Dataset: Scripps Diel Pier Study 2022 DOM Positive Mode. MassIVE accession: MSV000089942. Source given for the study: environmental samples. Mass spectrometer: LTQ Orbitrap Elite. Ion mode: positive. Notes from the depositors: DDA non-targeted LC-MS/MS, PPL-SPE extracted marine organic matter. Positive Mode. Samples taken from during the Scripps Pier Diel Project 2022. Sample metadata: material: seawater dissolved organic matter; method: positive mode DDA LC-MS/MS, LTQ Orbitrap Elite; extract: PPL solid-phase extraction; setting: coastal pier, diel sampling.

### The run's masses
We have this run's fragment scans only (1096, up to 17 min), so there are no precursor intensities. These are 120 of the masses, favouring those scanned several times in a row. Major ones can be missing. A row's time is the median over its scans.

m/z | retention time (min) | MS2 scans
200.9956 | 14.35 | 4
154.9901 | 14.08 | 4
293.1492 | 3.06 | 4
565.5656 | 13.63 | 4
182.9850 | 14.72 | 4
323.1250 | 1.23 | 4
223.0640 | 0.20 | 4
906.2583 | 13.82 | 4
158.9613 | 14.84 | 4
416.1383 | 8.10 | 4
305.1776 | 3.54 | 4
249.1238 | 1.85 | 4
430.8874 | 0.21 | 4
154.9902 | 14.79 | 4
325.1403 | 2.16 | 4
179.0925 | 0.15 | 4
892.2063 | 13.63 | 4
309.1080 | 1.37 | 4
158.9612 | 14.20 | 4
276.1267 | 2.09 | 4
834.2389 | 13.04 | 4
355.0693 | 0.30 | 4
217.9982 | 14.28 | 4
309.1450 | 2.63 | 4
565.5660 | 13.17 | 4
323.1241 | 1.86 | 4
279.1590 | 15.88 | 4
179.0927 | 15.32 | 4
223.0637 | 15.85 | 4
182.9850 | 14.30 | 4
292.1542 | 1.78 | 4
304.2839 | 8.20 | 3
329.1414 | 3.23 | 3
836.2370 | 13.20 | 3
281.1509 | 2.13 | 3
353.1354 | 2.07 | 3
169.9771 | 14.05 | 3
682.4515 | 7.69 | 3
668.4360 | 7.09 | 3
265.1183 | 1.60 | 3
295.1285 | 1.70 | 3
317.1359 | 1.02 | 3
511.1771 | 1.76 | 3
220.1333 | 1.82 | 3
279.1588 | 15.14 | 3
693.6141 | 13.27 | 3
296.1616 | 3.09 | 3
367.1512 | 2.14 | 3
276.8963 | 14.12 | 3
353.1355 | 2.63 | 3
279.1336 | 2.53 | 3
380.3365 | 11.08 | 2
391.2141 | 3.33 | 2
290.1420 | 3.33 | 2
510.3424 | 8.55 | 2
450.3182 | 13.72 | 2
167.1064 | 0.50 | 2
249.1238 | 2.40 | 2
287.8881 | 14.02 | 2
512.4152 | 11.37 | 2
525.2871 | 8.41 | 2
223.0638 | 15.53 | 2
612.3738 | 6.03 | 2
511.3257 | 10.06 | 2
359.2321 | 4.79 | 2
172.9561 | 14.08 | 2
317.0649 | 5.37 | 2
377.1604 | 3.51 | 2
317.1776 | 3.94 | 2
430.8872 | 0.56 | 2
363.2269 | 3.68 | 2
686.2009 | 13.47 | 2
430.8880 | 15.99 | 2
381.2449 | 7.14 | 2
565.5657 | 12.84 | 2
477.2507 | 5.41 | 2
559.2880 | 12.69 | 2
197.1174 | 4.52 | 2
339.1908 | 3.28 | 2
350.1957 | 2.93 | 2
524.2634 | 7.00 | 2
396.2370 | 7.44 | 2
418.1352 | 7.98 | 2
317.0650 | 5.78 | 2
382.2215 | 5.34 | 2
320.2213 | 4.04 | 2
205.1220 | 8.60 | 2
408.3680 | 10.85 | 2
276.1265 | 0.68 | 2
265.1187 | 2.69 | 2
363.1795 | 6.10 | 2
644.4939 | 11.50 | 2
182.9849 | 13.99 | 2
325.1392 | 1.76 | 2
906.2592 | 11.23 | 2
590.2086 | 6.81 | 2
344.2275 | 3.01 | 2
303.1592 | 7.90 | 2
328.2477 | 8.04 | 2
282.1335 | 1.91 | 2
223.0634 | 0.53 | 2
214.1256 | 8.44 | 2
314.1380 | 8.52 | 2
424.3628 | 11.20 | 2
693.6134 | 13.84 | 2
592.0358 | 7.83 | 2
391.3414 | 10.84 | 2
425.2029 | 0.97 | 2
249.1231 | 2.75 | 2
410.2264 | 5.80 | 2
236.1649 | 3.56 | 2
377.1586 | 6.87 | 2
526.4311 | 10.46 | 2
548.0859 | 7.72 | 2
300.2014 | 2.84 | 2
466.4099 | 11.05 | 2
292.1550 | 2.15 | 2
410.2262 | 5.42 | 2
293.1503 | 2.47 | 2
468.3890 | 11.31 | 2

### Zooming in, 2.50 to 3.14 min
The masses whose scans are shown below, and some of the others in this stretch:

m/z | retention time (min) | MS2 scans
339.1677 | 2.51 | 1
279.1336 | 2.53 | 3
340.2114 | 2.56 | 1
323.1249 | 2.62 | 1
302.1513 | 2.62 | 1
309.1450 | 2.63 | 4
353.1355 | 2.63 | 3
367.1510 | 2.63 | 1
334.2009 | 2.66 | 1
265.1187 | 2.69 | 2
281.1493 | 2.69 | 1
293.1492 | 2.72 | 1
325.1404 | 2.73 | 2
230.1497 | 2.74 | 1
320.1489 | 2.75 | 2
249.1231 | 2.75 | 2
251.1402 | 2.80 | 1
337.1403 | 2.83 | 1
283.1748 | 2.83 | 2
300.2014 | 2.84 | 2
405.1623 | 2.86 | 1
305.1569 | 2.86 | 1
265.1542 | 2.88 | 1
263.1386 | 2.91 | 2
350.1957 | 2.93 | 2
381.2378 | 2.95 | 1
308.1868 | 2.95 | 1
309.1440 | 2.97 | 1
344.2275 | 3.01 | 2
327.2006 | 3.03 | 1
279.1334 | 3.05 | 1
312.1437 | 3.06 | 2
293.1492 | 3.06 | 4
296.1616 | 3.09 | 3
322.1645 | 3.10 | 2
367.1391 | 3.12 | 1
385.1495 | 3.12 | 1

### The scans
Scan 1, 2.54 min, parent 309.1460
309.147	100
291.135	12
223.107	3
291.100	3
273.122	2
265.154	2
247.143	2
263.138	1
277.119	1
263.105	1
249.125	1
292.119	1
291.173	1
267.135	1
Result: Precursor loses H2O to 291.135, CH4O to 277.119. Candidate ion formulas, none certain: C13H26O6P+ 0.63; C14H22N4O2P+ 0.17. Top candidate: [M+H]+ of C13H25O6P. If C13H26O6P+: assigned product ions: 291.135 C13H24O5P+, 277.119 C12H22O5P+, 267.135 C11H24O5P+, 249.125 C11H22O4P+. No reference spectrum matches.

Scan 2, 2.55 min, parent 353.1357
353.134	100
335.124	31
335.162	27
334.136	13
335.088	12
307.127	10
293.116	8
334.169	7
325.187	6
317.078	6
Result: Reads as metal adduct ion. (p = 0.52)

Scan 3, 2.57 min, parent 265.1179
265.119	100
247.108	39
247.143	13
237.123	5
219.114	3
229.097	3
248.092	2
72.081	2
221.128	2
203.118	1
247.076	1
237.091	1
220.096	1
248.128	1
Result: Ion C13H17N2O4+, likely [M+H]+ of C13H16N2O4; structure open. (p = 0.73).
Assigned peaks:
- m/z 72.081 C4H10N+ (loss of C9H7NO4)
- m/z 221.128 C12H17N2O2+ (loss of CO2)
- m/z 237.123 C12H17N2O3+ (loss of CO)
- m/z 247.108 C13H15N2O3+ (loss of H2O)
- m/z 248.092 C13H14NO4+ (loss of NH3)
- m/z 265.119 C13H17N2O4+ (precursor)

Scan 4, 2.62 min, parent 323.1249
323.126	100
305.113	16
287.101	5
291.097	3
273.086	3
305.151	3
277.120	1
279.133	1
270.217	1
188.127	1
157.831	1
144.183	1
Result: Precursor loses H2O to 305.113, CH4O to 291.097. No formula scored well. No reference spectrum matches.

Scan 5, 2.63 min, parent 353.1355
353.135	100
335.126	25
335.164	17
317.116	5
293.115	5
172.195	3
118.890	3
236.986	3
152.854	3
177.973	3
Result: Best ion formula, uncertain: C19H22NaO5+.

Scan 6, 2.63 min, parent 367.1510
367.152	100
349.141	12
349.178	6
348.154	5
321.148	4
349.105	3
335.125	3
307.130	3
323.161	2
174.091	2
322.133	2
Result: Best ion formula, uncertain: C20H24NaO5+.

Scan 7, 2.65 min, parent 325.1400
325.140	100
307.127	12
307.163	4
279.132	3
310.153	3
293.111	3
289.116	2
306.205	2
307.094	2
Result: Best ion formula, uncertain: C15H21N2O6+. This scan alone may not settle the call.

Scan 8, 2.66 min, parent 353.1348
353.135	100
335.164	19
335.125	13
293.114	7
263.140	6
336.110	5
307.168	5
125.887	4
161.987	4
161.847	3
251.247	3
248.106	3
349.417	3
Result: Best ion formula, uncertain: C19H22NaO5+. This scan alone may not settle the call.

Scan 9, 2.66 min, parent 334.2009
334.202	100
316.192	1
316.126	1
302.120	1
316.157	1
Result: Best ion formula, uncertain: C19H28NO4+.

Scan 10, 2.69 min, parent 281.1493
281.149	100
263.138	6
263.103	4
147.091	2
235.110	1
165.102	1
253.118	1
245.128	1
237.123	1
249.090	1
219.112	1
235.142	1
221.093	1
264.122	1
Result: Ion formula C14H21N2O4+; adduct and structure open. (p = 0.99).
Assigned peaks:
- m/z 147.091 C9H11N2+ (loss of C5H10O4)
- m/z 165.102 C9H13N2O+ (loss of C5H8O3)
- m/z 219.112 C12H15N2O2+ (loss of C2H6O2)
- m/z 235.142 C13H19N2O2+ (loss of CH2O2)
- m/z 237.123 C12H17N2O3+ (loss of C2H4O)
- m/z 245.128 C14H17N2O2+ (loss of 2 H2O)
- m/z 253.118 C12H17N2O4+ (loss of C2H4)
- m/z 263.138 C14H19N2O3+ (loss of H2O)
- m/z 264.122 C14H18NO4+ (loss of NH3)
- m/z 281.149 C14H21N2O4+ (precursor)

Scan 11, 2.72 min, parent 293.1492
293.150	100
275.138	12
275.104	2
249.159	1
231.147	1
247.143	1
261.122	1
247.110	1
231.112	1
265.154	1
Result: Tentatively Epiderstatin, CC1CC(C)C(O)=NC1=CC(=O)CC1CC(=O)N=C(O)C1 (C15H20N2O4, [M+H]+). (p = 0.56).
Assigned peaks:
- m/z 231.112 C13H15N2O2+ (loss of C2H6O2)
- m/z 231.147 C14H19N2O+ (loss of CH2O3)
- m/z 247.143 C14H19N2O2+ (loss of CH2O2)
- m/z 249.159 C14H21N2O2+ (loss of CO2)
- m/z 261.122 C14H17N2O3+ (loss of CH4O)
- m/z 265.154 C14H21N2O3+ (loss of CO)
- m/z 275.138 C15H19N2O3+ (loss of H2O)
- m/z 293.150 C15H21N2O4+ (precursor)
Possible structures for C15H20N2O4 [M+H]+ (probability):
- Epiderstatin, CC1CC(C)C(O)=NC1=CC(=O)CC1CC(=O)N=C(O)C1, p=56%
- CC1(C)CC(=N)C(=C(O)CC2CC(=O)NC(=O)C2)C(=O)C1, p=3%
- other, p=41%

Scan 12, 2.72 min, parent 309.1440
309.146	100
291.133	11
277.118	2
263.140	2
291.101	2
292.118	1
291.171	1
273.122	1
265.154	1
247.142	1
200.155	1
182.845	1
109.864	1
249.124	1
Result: Precursor loses H2O to 291.133, CH4O to 277.118, 2 H2O to 273.122. Candidate ion formulas, none certain: C15H21N2O5+ 0.91. Top candidate: [M+H]+ of C15H20N2O5. If C15H21N2O5+: peaks explained: 291.133 C15H19N2O4+, 277.118 C14H17N2O4+, 273.122 C15H17N2O3+, 265.154 C14H21N2O3+, 247.142 C14H19N2O2+. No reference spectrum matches.

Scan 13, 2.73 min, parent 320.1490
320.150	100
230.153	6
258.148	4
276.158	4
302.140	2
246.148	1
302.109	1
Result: Ion formula C17H22NO5+; adduct and structure open. (p = 0.98).
Assigned peaks:
- m/z 230.153 C15H20NO+ (loss of C2H2O4)
- m/z 246.148 C15H20NO2+ (loss of C2H2O3)
- m/z 258.148 C16H20NO2+ (loss of CH2O3)
- m/z 276.158 C16H22NO3+ (loss of CO2)
- m/z 320.150 C17H22NO5+ (precursor)

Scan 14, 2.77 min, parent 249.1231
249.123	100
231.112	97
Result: Ion formula C13H17N2O3+; adduct and structure open. (p = 0.96).
Assigned peaks:
- m/z 231.112 C13H15N2O2+ (loss of H2O)
- m/z 249.123 C13H17N2O3+ (precursor)

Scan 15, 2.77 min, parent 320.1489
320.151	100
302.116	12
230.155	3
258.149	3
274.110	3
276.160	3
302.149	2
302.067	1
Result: Ion formula C17H22NO5+; adduct and structure open. This scan alone may not settle the call.

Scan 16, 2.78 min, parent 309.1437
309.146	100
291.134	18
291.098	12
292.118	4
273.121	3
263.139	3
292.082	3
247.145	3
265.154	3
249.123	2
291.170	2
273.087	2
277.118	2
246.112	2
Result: Precursor loses 2 H2O to 273.121, CO2 to 265.154, C2H4O2 to 249.123. No formula scored well. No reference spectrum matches.

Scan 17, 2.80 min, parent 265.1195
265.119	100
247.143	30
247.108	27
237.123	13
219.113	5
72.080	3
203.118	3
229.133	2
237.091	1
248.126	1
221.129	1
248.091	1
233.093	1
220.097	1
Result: Precursor loses H2O to 247.108, CH2O2 to 219.113. By mass alone: 72.080 C4H10N+. No formula scored well. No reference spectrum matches.

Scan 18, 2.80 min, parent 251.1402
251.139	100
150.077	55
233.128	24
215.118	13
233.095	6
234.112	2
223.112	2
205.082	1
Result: Precursor loses H2O to 233.128, 2 H2O to 215.118. No formula scored well. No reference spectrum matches.

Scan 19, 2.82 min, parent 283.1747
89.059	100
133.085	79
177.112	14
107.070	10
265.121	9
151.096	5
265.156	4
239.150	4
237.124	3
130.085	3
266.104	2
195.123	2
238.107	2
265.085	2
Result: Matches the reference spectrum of Hexaethylene glycol. Formula C12H26O7, ion [M+H]+, structure OCCOCCOCCOCCOCCOCCO. Class: Organic oxygen compounds / Organooxygen compounds.
Assigned peaks:
- m/z 89.059 C4H9O2+ (*CCOCCO)
- m/z 133.085 C6H13O3+ (*CCOCCOCCO)
- m/z 151.096 C6H15O4+ (*OCCOCCOCCO)
- m/z 177.112 C8H17O4+ (*CCOCCOCCOCCO)
- m/z 195.123 C8H19O5+ (*OCCOCCOCCOCCO)

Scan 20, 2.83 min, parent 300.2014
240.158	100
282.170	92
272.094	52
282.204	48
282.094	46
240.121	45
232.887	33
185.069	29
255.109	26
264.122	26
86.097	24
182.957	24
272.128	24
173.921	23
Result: Ion formula C12H30NO7+; adduct and structure open. Another ion of the same compound would help confirm this.

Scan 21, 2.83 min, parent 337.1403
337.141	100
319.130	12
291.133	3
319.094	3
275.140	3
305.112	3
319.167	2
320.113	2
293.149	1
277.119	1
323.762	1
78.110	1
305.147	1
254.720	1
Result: Precursor loses NH3 to 320.113, H2O to 319.130, CO2 to 293.149, C2H4O2 to 277.119. Candidate ion formulas, none certain: C14H26O7P+ 0.13. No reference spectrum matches.

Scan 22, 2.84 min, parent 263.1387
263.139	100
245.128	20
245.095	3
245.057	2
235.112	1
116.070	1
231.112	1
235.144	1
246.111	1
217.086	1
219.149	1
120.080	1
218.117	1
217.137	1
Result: Ion formula C14H19N2O3+; adduct and structure open. (p = 0.96).
Assigned peaks:
- m/z 116.070 C5H10NO2+ (loss of C9H9NO)
- m/z 120.080 C8H10N+ (loss of C6H9NO3)
- m/z 217.086 C13H13O3+ (loss of CH6N2)
- m/z 218.117 C13H16NO2+ (loss of CH3NO)
- m/z 219.149 C13H19N2O+ (loss of CO2)
- m/z 231.112 C13H15N2O2+ (loss of CH4O)
- m/z 235.144 C13H19N2O2+ (loss of CO)
- m/z 245.128 C14H17N2O2+ (loss of H2O)
- m/z 246.111 C14H16NO3+ (loss of NH3)
- m/z 263.139 C14H19N2O3+ (precursor)

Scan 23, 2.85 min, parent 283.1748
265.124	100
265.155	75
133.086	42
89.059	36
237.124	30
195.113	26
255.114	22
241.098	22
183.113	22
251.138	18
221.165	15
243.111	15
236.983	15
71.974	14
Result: By mass alone: 133.086 C6H13O3+, 89.059 C4H9O2+. No formula scored well. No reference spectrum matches.

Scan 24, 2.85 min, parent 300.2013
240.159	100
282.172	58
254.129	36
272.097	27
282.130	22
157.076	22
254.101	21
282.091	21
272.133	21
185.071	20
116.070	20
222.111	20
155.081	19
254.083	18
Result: Best ion formula, uncertain: C12H30NO7+. This scan alone may not settle the call.

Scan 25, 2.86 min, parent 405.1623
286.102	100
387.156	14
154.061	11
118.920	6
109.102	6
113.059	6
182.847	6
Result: By mass alone: 154.061 C6H8N3O2+. Candidate ion formulas, none certain: C16H21N8O5+ 0.10. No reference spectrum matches.

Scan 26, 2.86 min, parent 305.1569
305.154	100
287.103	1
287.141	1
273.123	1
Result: Comes out with scan 19, and the two masses fit one molecule, C12H26O7, as [M+H]+ there and [M+Na]+ here. The ion is then C12H26NaO7+.

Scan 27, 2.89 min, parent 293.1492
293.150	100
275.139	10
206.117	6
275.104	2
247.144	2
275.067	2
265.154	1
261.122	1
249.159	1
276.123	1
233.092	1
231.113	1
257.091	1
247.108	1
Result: Ion C15H21N2O4+, likely [M+H]+ of C15H20N2O4; structure open. (p = 0.80).
Assigned peaks:
- m/z 206.117 C12H16NO2+ (loss of C3H5NO2)
- m/z 233.092 C12H13N2O3+ (loss of C3H8O)
- m/z 247.144 C14H19N2O2+ (loss of CH2O2)
- m/z 249.159 C14H21N2O2+ (loss of CO2)
- m/z 261.122 C14H17N2O3+ (loss of CH4O)
- m/z 265.154 C14H21N2O3+ (loss of CO)
- m/z 275.139 C15H19N2O3+ (loss of H2O)
- m/z 276.123 C15H18NO4+ (loss of NH3)
- m/z 293.150 C15H21N2O4+ (precursor)
Possible structures for C15H20N2O4 [M+H]+ (probability):
- Epiderstatin, CC1CC(C)C(O)=NC1=CC(=O)CC1CC(=O)N=C(O)C1, p=31%
- Bripiodionen, CC(C)C1OC(=C2C(=O)C(CC(N)=O)N=C2O)C=CC1C, p=10%
- other, p=59%

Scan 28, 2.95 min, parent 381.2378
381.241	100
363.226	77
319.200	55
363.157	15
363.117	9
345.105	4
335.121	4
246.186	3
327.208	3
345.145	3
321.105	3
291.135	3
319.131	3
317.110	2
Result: Precursor loses H2O to 363.226. Candidate ion formulas, none certain: C20H33N2O5+ 0.92. Top candidate: [M+H]+ of C20H32N2O5. If C20H33N2O5+: assigned product ions: 363.226 C20H31N2O4+, 319.200 C18H27N2O3+. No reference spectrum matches.

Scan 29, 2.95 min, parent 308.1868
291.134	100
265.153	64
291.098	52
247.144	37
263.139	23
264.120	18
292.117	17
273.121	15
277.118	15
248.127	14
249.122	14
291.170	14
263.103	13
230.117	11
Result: Reads as metal adduct ion. (p = 0.80)

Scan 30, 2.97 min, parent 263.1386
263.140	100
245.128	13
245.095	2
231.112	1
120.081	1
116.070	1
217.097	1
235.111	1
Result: Precursor loses H2O to 245.128. Candidate ion formulas, none certain: C14H19N2O3+ 0.93. Top candidate: [M+H]+ of C14H18N2O3. If C14H19N2O3+: assigned ions: 245.128 C14H17N2O2+, 231.112 C13H15N2O2+, 120.081 C8H10N+, 116.070 C5H10NO2+. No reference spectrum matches.

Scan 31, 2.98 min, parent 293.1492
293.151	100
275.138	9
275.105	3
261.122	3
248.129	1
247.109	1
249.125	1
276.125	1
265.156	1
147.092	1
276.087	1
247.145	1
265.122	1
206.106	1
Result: Precursor loses H2O to 275.138, CH4O to 261.122. No formula scored well. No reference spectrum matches.

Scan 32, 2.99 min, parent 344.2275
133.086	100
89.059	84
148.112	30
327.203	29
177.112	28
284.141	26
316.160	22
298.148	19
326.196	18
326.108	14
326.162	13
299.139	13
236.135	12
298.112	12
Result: Ion formula C14H34NO8+; adduct and structure open. (p = 0.99).
Assigned peaks:
- m/z 89.059 C4H9O2+
- m/z 133.086 C6H13O3+
- m/z 177.112 C8H17O4+

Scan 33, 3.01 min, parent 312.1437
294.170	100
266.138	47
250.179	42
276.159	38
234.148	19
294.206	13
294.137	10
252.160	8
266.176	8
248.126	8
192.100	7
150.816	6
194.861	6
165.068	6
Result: Best ion formula, uncertain: C15H22NO6+.

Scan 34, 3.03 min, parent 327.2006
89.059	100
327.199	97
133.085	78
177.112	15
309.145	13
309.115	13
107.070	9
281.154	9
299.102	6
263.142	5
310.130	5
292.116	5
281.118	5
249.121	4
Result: Tentatively heptaethylene glycol, OCCOCCOCCOCCOCCOCCOCCO (C14H30O8, [M+H]+). Another ion of the same compound would help confirm this. (p = 0.53).
Assigned peaks:
- m/z 89.059 C4H9O2+
- m/z 107.070 C4H11O3+
- m/z 133.085 C6H13O3+ (loss of C8H18O5)
- m/z 177.112 C8H17O4+ (loss of C6H14O4)
- m/z 327.199 C14H31O8+ (precursor)

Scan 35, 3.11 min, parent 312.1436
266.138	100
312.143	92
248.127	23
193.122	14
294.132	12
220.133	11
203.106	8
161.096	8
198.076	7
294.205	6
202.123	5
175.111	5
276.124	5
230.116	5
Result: [M+H]+, C15H21NO6, CC(=CC=CC(C)C(=O)O)C1CNC(C(=O)O)C1CC(=O)O, 3-Pyrrolidineacetic acid, 2-carboxy-4-[(1Z,3E,5R)-5-carboxy-1-methyl-1,3-hexadien-1-yl]-, (2S,3S,4S)- [level 2]. Compound class: Carboxylic acids and derivatives.
Assigned peaks:
- m/z 161.096 C11H13O+ (loss of C4H9NO5)
- m/z 175.111 C12H15O+ (loss of C3H7NO5)
- m/z 193.122 C12H17O2+ (loss of C3H5NO4)
- m/z 198.076 C9H12NO4+ (loss of C6H10O2)
- m/z 202.123 C13H16NO+ (loss of C2H6O5)
- m/z 203.106 C13H15O2+ (loss of C2H7NO4)
- m/z 220.133 C13H18NO2+ (loss of C2H4O4)
- m/z 230.116 C14H16NO2+
- m/z 248.127 C14H18NO3+ (loss of CH2O2 + H2O)
- m/z 266.138 C14H20NO4+ (loss of CH2O2)
- m/z 294.132 C15H20NO5+ (loss of H2O)
- m/z 312.143 C15H22NO6+ (precursor)

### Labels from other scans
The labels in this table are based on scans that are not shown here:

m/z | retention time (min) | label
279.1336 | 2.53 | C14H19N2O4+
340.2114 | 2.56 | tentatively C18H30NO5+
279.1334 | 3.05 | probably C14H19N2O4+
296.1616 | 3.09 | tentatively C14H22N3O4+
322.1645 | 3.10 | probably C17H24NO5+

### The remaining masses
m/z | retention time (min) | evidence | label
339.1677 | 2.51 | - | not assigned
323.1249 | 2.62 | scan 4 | not assigned
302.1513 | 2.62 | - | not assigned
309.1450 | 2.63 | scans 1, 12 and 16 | not assigned
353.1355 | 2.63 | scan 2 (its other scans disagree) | probably a metal adduct ion
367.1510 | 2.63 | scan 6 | tentatively C20H24NaO5+
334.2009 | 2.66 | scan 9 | tentatively C19H28NO4+
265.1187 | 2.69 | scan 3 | probably C13H16N2O4 [M+H]+
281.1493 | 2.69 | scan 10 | C14H21N2O4+
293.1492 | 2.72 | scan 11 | tentatively Epiderstatin, C15H20N2O4 [M+H]+
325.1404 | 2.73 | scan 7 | tentatively C15H21N2O6+
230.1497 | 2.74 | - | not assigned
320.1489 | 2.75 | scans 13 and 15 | C17H22NO5+
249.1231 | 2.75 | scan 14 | C13H17N2O3+
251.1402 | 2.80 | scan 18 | not assigned
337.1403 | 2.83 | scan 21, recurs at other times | not assigned (perhaps background, or a peak's tail)
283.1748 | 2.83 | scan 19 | putatively Hexaethylene glycol, C12H26O7 [M+H]+, usually a lab contaminant
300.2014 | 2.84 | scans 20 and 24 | probably C12H30NO7+
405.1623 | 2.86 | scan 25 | not assigned
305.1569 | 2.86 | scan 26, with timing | probably [M+Na]+ of the molecule that gives 283.1748 (putatively Hexaethylene glycol), usually a lab contaminant
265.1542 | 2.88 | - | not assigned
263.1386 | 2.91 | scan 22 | C14H19N2O3+
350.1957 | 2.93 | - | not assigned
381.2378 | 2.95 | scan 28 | not assigned
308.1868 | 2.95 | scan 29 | probably a metal adduct ion
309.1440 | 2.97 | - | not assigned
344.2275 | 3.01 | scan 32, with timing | probably [M+NH4]+ of the molecule that gives 327.2006 (tentatively heptaethylene glycol), usually a lab contaminant
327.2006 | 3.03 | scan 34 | tentatively heptaethylene glycol, C14H30O8 [M+H]+, usually a lab contaminant
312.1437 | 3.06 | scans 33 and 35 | putatively 3-Pyrrolidineacetic acid, 2-carboxy-4-[(1Z,3E,5R)-5-carboxy-1-methyl-1,3-hexadien-1-yl]-, (2S,3S,4S)-, C15H21NO6 [M+H]+
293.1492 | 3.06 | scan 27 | probably C15H20N2O4 [M+H]+
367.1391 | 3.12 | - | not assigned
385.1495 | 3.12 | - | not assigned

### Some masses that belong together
- At 2.83 min, 2 masses probably come from one molecule, putatively Hexaethylene glycol (C12H26O7), usually a lab contaminant: 283.1748 [M+H]+ and 305.1569 [M+Na]+.
- At 3.03 min, 2 masses probably come from one molecule, tentatively heptaethylene glycol (C14H30O8), usually a lab contaminant: 327.2006 [M+H]+ and 344.2275 [M+NH4]+.